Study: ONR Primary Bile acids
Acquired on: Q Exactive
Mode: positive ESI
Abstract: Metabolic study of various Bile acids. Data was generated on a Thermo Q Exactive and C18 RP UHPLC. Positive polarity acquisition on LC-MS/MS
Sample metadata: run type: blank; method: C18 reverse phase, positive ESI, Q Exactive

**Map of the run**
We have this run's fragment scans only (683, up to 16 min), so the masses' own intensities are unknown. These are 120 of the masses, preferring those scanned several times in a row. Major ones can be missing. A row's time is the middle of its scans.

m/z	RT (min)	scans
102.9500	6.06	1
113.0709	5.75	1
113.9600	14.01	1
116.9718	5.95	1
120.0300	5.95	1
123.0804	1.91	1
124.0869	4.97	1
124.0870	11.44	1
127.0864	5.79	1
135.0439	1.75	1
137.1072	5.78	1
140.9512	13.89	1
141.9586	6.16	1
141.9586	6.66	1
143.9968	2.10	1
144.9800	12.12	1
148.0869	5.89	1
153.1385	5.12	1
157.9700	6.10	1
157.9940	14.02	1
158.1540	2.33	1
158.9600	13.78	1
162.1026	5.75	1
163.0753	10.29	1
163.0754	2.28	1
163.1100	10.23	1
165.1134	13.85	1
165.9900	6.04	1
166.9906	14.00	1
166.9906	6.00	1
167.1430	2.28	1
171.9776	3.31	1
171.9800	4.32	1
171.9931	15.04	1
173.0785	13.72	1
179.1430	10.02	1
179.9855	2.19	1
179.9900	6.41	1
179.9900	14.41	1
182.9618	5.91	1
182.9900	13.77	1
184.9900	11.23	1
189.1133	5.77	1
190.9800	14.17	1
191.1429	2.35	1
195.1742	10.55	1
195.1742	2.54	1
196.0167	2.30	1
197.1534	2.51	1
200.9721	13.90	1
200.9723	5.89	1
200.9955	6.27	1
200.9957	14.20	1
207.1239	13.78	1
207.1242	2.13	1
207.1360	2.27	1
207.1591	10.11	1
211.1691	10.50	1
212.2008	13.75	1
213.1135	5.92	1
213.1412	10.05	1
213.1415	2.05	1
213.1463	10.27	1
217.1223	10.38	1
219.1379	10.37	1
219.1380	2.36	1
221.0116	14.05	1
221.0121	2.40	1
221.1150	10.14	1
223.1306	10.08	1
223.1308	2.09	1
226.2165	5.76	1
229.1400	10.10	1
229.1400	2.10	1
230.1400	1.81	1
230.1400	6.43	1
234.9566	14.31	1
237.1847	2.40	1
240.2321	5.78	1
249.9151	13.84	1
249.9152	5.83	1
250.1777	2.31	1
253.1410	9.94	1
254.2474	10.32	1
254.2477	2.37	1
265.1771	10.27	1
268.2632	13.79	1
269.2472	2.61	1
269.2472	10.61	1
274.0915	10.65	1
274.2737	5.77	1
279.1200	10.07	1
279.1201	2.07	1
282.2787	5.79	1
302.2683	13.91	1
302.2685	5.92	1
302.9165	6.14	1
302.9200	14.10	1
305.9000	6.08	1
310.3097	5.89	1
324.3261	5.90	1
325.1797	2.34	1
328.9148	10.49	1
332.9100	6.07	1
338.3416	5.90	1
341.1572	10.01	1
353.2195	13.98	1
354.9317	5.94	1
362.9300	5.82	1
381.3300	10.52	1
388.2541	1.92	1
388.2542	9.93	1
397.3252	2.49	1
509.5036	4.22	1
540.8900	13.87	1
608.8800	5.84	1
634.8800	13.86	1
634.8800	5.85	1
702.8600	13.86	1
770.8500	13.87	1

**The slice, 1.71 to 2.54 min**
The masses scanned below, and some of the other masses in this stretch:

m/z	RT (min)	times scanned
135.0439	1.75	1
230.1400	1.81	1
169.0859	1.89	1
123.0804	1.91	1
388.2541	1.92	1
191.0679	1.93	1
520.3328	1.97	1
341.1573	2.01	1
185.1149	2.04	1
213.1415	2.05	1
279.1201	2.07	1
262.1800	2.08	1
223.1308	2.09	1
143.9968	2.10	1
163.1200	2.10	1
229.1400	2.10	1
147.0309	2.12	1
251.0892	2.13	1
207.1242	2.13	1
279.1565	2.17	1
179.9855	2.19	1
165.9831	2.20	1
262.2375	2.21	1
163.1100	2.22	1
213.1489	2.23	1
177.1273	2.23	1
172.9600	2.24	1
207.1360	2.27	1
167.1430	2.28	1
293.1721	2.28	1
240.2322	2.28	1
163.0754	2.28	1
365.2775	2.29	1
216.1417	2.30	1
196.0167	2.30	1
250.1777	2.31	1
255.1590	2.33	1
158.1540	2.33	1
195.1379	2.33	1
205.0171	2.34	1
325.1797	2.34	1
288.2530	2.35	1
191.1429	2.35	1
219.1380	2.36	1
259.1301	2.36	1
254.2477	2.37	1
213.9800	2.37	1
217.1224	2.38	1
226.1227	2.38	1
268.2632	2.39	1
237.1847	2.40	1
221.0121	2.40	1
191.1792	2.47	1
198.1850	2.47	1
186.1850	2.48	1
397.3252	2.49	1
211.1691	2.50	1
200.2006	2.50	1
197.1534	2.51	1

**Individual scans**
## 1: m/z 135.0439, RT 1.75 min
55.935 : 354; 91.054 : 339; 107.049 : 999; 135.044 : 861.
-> Likely formula C8H6O2 ([M+H]+, ion C8H7O2+).
Peak formulas, by exact mass: 135.044 C8H7O2+ (precursor); 107.049 C7H7O+ loss of CO; 91.054 C7H7+ loss of CO2

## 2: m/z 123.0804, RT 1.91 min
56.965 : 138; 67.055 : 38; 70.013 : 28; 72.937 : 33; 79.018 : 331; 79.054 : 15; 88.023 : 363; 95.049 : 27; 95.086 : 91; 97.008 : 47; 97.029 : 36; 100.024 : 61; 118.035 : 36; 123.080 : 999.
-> Likely formula C8H10O ([M+H]+, ion C8H11O+).

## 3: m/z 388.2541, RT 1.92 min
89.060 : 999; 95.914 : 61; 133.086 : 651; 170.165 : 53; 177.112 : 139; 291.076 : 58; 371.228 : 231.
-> [M+NH4]+ of C16H34O9; best candidate, uncertain: Octaethylene glycol, OCCOCCOCCOCCOCCOCCOCCOCCO. Class: Organooxygen compounds.
Peak formulas, by exact mass: 371.228 C16H35O9+ loss of NH3; 177.112 C8H17O4+; 133.086 C6H13O3+; 89.060 C4H9O2+
Candidates for C16H34O9 [M+NH4]+, with the chance of each: Octaethylene glycol, OCCOCCOCCOCCOCCOCCOCCOCCO 67%; something else 33%

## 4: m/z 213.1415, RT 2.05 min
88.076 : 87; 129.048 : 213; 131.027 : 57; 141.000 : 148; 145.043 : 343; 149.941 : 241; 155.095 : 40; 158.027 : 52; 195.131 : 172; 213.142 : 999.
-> Neutral losses: H2O to 195.131.

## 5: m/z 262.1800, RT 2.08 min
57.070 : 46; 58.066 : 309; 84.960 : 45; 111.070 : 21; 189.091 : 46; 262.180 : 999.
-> Composition C16H24NO2+; not identified further.
Peak formulas, by exact mass: 262.180 C16H24NO2+ (precursor); 189.091 C12H13O2+ loss of C4H11N; 58.066 C3H8N+; 57.070 C4H9+

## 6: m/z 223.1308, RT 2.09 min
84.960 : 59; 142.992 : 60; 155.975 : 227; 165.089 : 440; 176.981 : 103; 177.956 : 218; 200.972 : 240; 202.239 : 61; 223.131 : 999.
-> Ion formula probably C11H20NaO3+. A better scan would help confirm this.

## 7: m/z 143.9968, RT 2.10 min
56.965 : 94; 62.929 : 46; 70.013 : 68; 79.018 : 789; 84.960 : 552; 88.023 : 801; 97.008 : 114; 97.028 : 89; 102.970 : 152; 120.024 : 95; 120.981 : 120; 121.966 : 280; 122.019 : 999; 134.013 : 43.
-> Not annotated.

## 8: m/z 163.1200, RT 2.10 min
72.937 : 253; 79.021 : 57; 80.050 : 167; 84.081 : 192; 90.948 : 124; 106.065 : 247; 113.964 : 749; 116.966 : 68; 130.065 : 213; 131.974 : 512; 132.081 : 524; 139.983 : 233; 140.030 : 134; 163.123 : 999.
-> No annotation.

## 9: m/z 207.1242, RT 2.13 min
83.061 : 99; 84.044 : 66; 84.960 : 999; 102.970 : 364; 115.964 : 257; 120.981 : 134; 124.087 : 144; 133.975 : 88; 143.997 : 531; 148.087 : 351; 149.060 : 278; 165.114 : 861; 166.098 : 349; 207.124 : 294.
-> Ion formula probably C10H15N4O+. This spectrum alone may not be enough to confirm it.

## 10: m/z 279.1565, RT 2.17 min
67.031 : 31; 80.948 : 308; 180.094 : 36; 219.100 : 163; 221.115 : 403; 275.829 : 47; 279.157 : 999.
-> Ion formula probably C14H24NaO4+.
Peak formulas, by exact mass: 279.157 C14H24NaO4+ (precursor); 221.115 C11H18NaO3+ loss of C3H6O; 219.100 C11H16NaO3+ loss of C3H8O

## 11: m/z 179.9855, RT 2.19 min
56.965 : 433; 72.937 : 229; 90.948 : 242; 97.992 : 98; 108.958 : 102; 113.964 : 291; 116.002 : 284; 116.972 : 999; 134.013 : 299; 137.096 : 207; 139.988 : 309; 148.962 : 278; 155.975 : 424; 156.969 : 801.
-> Reads as inorganic or metal-containing ion.

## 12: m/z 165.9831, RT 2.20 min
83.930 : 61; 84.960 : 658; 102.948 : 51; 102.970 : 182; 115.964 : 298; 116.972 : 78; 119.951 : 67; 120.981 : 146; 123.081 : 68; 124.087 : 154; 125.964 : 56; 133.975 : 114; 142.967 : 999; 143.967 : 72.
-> Reads as inorganic or metal-containing ion.

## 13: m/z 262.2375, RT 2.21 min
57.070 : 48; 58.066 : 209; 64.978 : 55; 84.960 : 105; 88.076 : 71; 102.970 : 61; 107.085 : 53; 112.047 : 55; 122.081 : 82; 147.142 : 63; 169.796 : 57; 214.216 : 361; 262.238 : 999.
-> Likely formula C14H31NO3 ([M+H]+, ion C14H32NO3+).
Peak formulas, by exact mass: 262.238 C14H32NO3+ (precursor); 214.216 C13H28NO+ loss of CH4O2; 122.081 C4H12NO3+ loss of C10H20; 107.085 C8H11+; 88.076 C4H10NO+ loss of C10H22O2; 58.066 C3H8N+; 57.070 C4H9+

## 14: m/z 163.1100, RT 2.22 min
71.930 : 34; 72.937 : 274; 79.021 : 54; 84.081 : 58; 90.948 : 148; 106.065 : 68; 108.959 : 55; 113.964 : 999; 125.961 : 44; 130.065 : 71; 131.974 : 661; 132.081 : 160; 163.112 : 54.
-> Not annotated.

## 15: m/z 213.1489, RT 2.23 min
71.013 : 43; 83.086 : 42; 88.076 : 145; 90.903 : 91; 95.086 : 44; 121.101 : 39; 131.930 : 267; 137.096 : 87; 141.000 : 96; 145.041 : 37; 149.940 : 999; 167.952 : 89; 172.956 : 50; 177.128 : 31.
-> Reads as inorganic or metal-containing ion.

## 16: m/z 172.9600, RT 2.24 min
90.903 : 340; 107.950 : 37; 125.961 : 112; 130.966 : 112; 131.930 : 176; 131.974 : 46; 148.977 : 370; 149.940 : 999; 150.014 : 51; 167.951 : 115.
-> Reads as inorganic or metal-containing ion.

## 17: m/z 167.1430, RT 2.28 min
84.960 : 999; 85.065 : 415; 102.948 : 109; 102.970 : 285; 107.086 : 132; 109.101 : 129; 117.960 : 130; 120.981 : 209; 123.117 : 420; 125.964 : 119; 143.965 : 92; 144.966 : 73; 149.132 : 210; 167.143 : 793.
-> Likely formula C11H18O ([M+H]+, ion C11H19O+).

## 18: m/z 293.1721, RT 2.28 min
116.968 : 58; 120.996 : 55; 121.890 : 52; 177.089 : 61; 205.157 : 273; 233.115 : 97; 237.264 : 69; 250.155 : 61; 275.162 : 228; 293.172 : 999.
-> Ion formula probably C15H26NaO4+.
Peak formulas, by exact mass: 293.172 C15H26NaO4+ (precursor); 275.162 C15H24NaO3+ loss of H2O; 233.115 C12H18NaO3+ loss of C3H8O; 205.157 C12H22NaO+ loss of C3H4O3; 177.089 C9H14NaO2+ loss of C6H12O2

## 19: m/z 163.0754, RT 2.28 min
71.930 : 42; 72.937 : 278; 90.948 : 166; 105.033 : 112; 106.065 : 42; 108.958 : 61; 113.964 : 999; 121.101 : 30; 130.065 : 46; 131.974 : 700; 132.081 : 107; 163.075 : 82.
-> Composition C10H11O2+; not identified further. Some main peaks are unassigned, so the spectrum may be mixed.

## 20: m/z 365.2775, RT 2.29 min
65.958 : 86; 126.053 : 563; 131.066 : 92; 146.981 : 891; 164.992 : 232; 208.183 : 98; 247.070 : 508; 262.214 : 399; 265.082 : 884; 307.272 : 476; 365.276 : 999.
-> Ion formula probably C19H38N2NaO3+.

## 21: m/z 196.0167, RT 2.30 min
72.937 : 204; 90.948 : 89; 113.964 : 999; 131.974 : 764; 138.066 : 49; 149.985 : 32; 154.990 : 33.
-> Reads as inorganic or metal-containing ion.

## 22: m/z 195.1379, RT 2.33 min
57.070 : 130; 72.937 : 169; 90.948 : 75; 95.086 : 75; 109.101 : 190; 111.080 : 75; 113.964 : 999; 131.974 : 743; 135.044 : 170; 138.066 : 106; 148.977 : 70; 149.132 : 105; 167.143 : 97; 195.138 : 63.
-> Ion formula probably C12H19O2+. Some main peaks are unassigned, so the spectrum may be mixed.

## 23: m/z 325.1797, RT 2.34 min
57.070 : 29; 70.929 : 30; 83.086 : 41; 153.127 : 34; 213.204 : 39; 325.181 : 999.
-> Ion formula probably C21H25O3+.
Peak formulas, by exact mass: 325.181 C21H25O3+ (precursor); 153.127 C10H17O+ loss of C11H8O2; 83.086 C6H11+; 57.070 C4H9+

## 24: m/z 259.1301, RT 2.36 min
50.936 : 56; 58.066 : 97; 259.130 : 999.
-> Ion formula probably C14H20NaO3+. Another ion of the same compound would help confirm this.

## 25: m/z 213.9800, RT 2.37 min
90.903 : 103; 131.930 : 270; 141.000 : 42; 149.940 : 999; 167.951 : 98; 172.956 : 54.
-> Reads as inorganic or metal-containing ion.

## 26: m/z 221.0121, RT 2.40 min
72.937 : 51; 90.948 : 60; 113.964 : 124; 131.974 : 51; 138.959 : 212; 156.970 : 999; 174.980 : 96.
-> Reads as inorganic or metal-containing ion.

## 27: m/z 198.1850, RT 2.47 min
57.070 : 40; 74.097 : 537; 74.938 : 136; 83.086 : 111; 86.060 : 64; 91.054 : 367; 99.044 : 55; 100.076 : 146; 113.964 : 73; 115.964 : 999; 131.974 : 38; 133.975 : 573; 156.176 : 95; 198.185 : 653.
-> Ion formula probably C12H24NO+. A better scan would help confirm this.

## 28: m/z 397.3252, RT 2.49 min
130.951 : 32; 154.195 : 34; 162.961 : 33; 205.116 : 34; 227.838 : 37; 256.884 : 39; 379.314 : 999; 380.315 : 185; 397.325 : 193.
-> Neutral losses: H2O to 379.314. Formula candidates: C23H45N2OS+ 0.12.

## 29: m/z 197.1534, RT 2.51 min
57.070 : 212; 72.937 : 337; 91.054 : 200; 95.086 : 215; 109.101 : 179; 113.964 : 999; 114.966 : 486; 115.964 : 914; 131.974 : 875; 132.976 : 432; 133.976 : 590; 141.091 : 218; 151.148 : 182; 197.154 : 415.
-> Reads as inorganic or metal-containing ion.

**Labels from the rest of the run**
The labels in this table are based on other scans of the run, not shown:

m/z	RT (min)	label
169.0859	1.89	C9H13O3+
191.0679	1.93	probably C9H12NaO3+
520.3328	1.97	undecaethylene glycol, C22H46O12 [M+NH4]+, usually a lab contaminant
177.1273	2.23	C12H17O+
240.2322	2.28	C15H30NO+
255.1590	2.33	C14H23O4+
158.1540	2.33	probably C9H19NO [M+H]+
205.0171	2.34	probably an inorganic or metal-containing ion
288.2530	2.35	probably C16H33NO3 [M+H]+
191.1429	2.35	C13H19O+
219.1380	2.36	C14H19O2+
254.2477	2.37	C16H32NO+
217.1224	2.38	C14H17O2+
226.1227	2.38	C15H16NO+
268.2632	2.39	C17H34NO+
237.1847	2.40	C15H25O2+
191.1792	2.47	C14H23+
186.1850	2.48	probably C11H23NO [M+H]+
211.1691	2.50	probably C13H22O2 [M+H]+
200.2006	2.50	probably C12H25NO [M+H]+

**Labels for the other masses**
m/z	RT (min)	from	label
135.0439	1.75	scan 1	probably C8H6O2 [M+H]+
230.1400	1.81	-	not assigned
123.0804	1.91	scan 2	probably C8H10O [M+H]+
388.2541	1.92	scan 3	tentatively Octaethylene glycol, C16H34O9 [M+NH4]+, usually a lab contaminant
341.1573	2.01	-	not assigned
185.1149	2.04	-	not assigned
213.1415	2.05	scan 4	not assigned
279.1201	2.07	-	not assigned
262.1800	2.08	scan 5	C16H24NO2+
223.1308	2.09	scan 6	tentatively C11H20NaO3+
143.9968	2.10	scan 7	not assigned
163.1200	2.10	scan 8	not assigned
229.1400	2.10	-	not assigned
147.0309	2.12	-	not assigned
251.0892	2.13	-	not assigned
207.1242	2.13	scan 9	tentatively C10H15N4O+
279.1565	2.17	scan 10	tentatively C14H24NaO4+
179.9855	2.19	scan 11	probably an inorganic or metal-containing ion
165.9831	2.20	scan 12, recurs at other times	probably an inorganic or metal-containing ion (perhaps background, or a peak's tail)
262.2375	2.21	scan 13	probably C14H31NO3 [M+H]+
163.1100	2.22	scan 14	not assigned
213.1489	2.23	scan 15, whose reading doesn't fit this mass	not assigned
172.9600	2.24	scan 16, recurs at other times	probably an inorganic or metal-containing ion (perhaps background, or a peak's tail)
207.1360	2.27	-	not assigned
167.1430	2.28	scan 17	probably C11H18O [M+H]+
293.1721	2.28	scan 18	tentatively C15H26NaO4+
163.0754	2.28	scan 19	probably C10H11O2+ (the spectrum may be mixed)
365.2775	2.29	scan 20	tentatively C19H38N2NaO3+
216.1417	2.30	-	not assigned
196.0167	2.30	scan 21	probably an inorganic or metal-containing ion
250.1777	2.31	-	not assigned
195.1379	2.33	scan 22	tentatively C12H19O2+ (the spectrum may be mixed)
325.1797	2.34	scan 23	tentatively C21H25O3+
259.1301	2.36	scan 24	tentatively C14H20NaO3+
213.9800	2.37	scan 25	probably an inorganic or metal-containing ion
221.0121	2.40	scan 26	probably an inorganic or metal-containing ion
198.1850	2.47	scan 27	tentatively C12H24NO+
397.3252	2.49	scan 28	not assigned
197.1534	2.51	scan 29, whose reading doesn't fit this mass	not assigned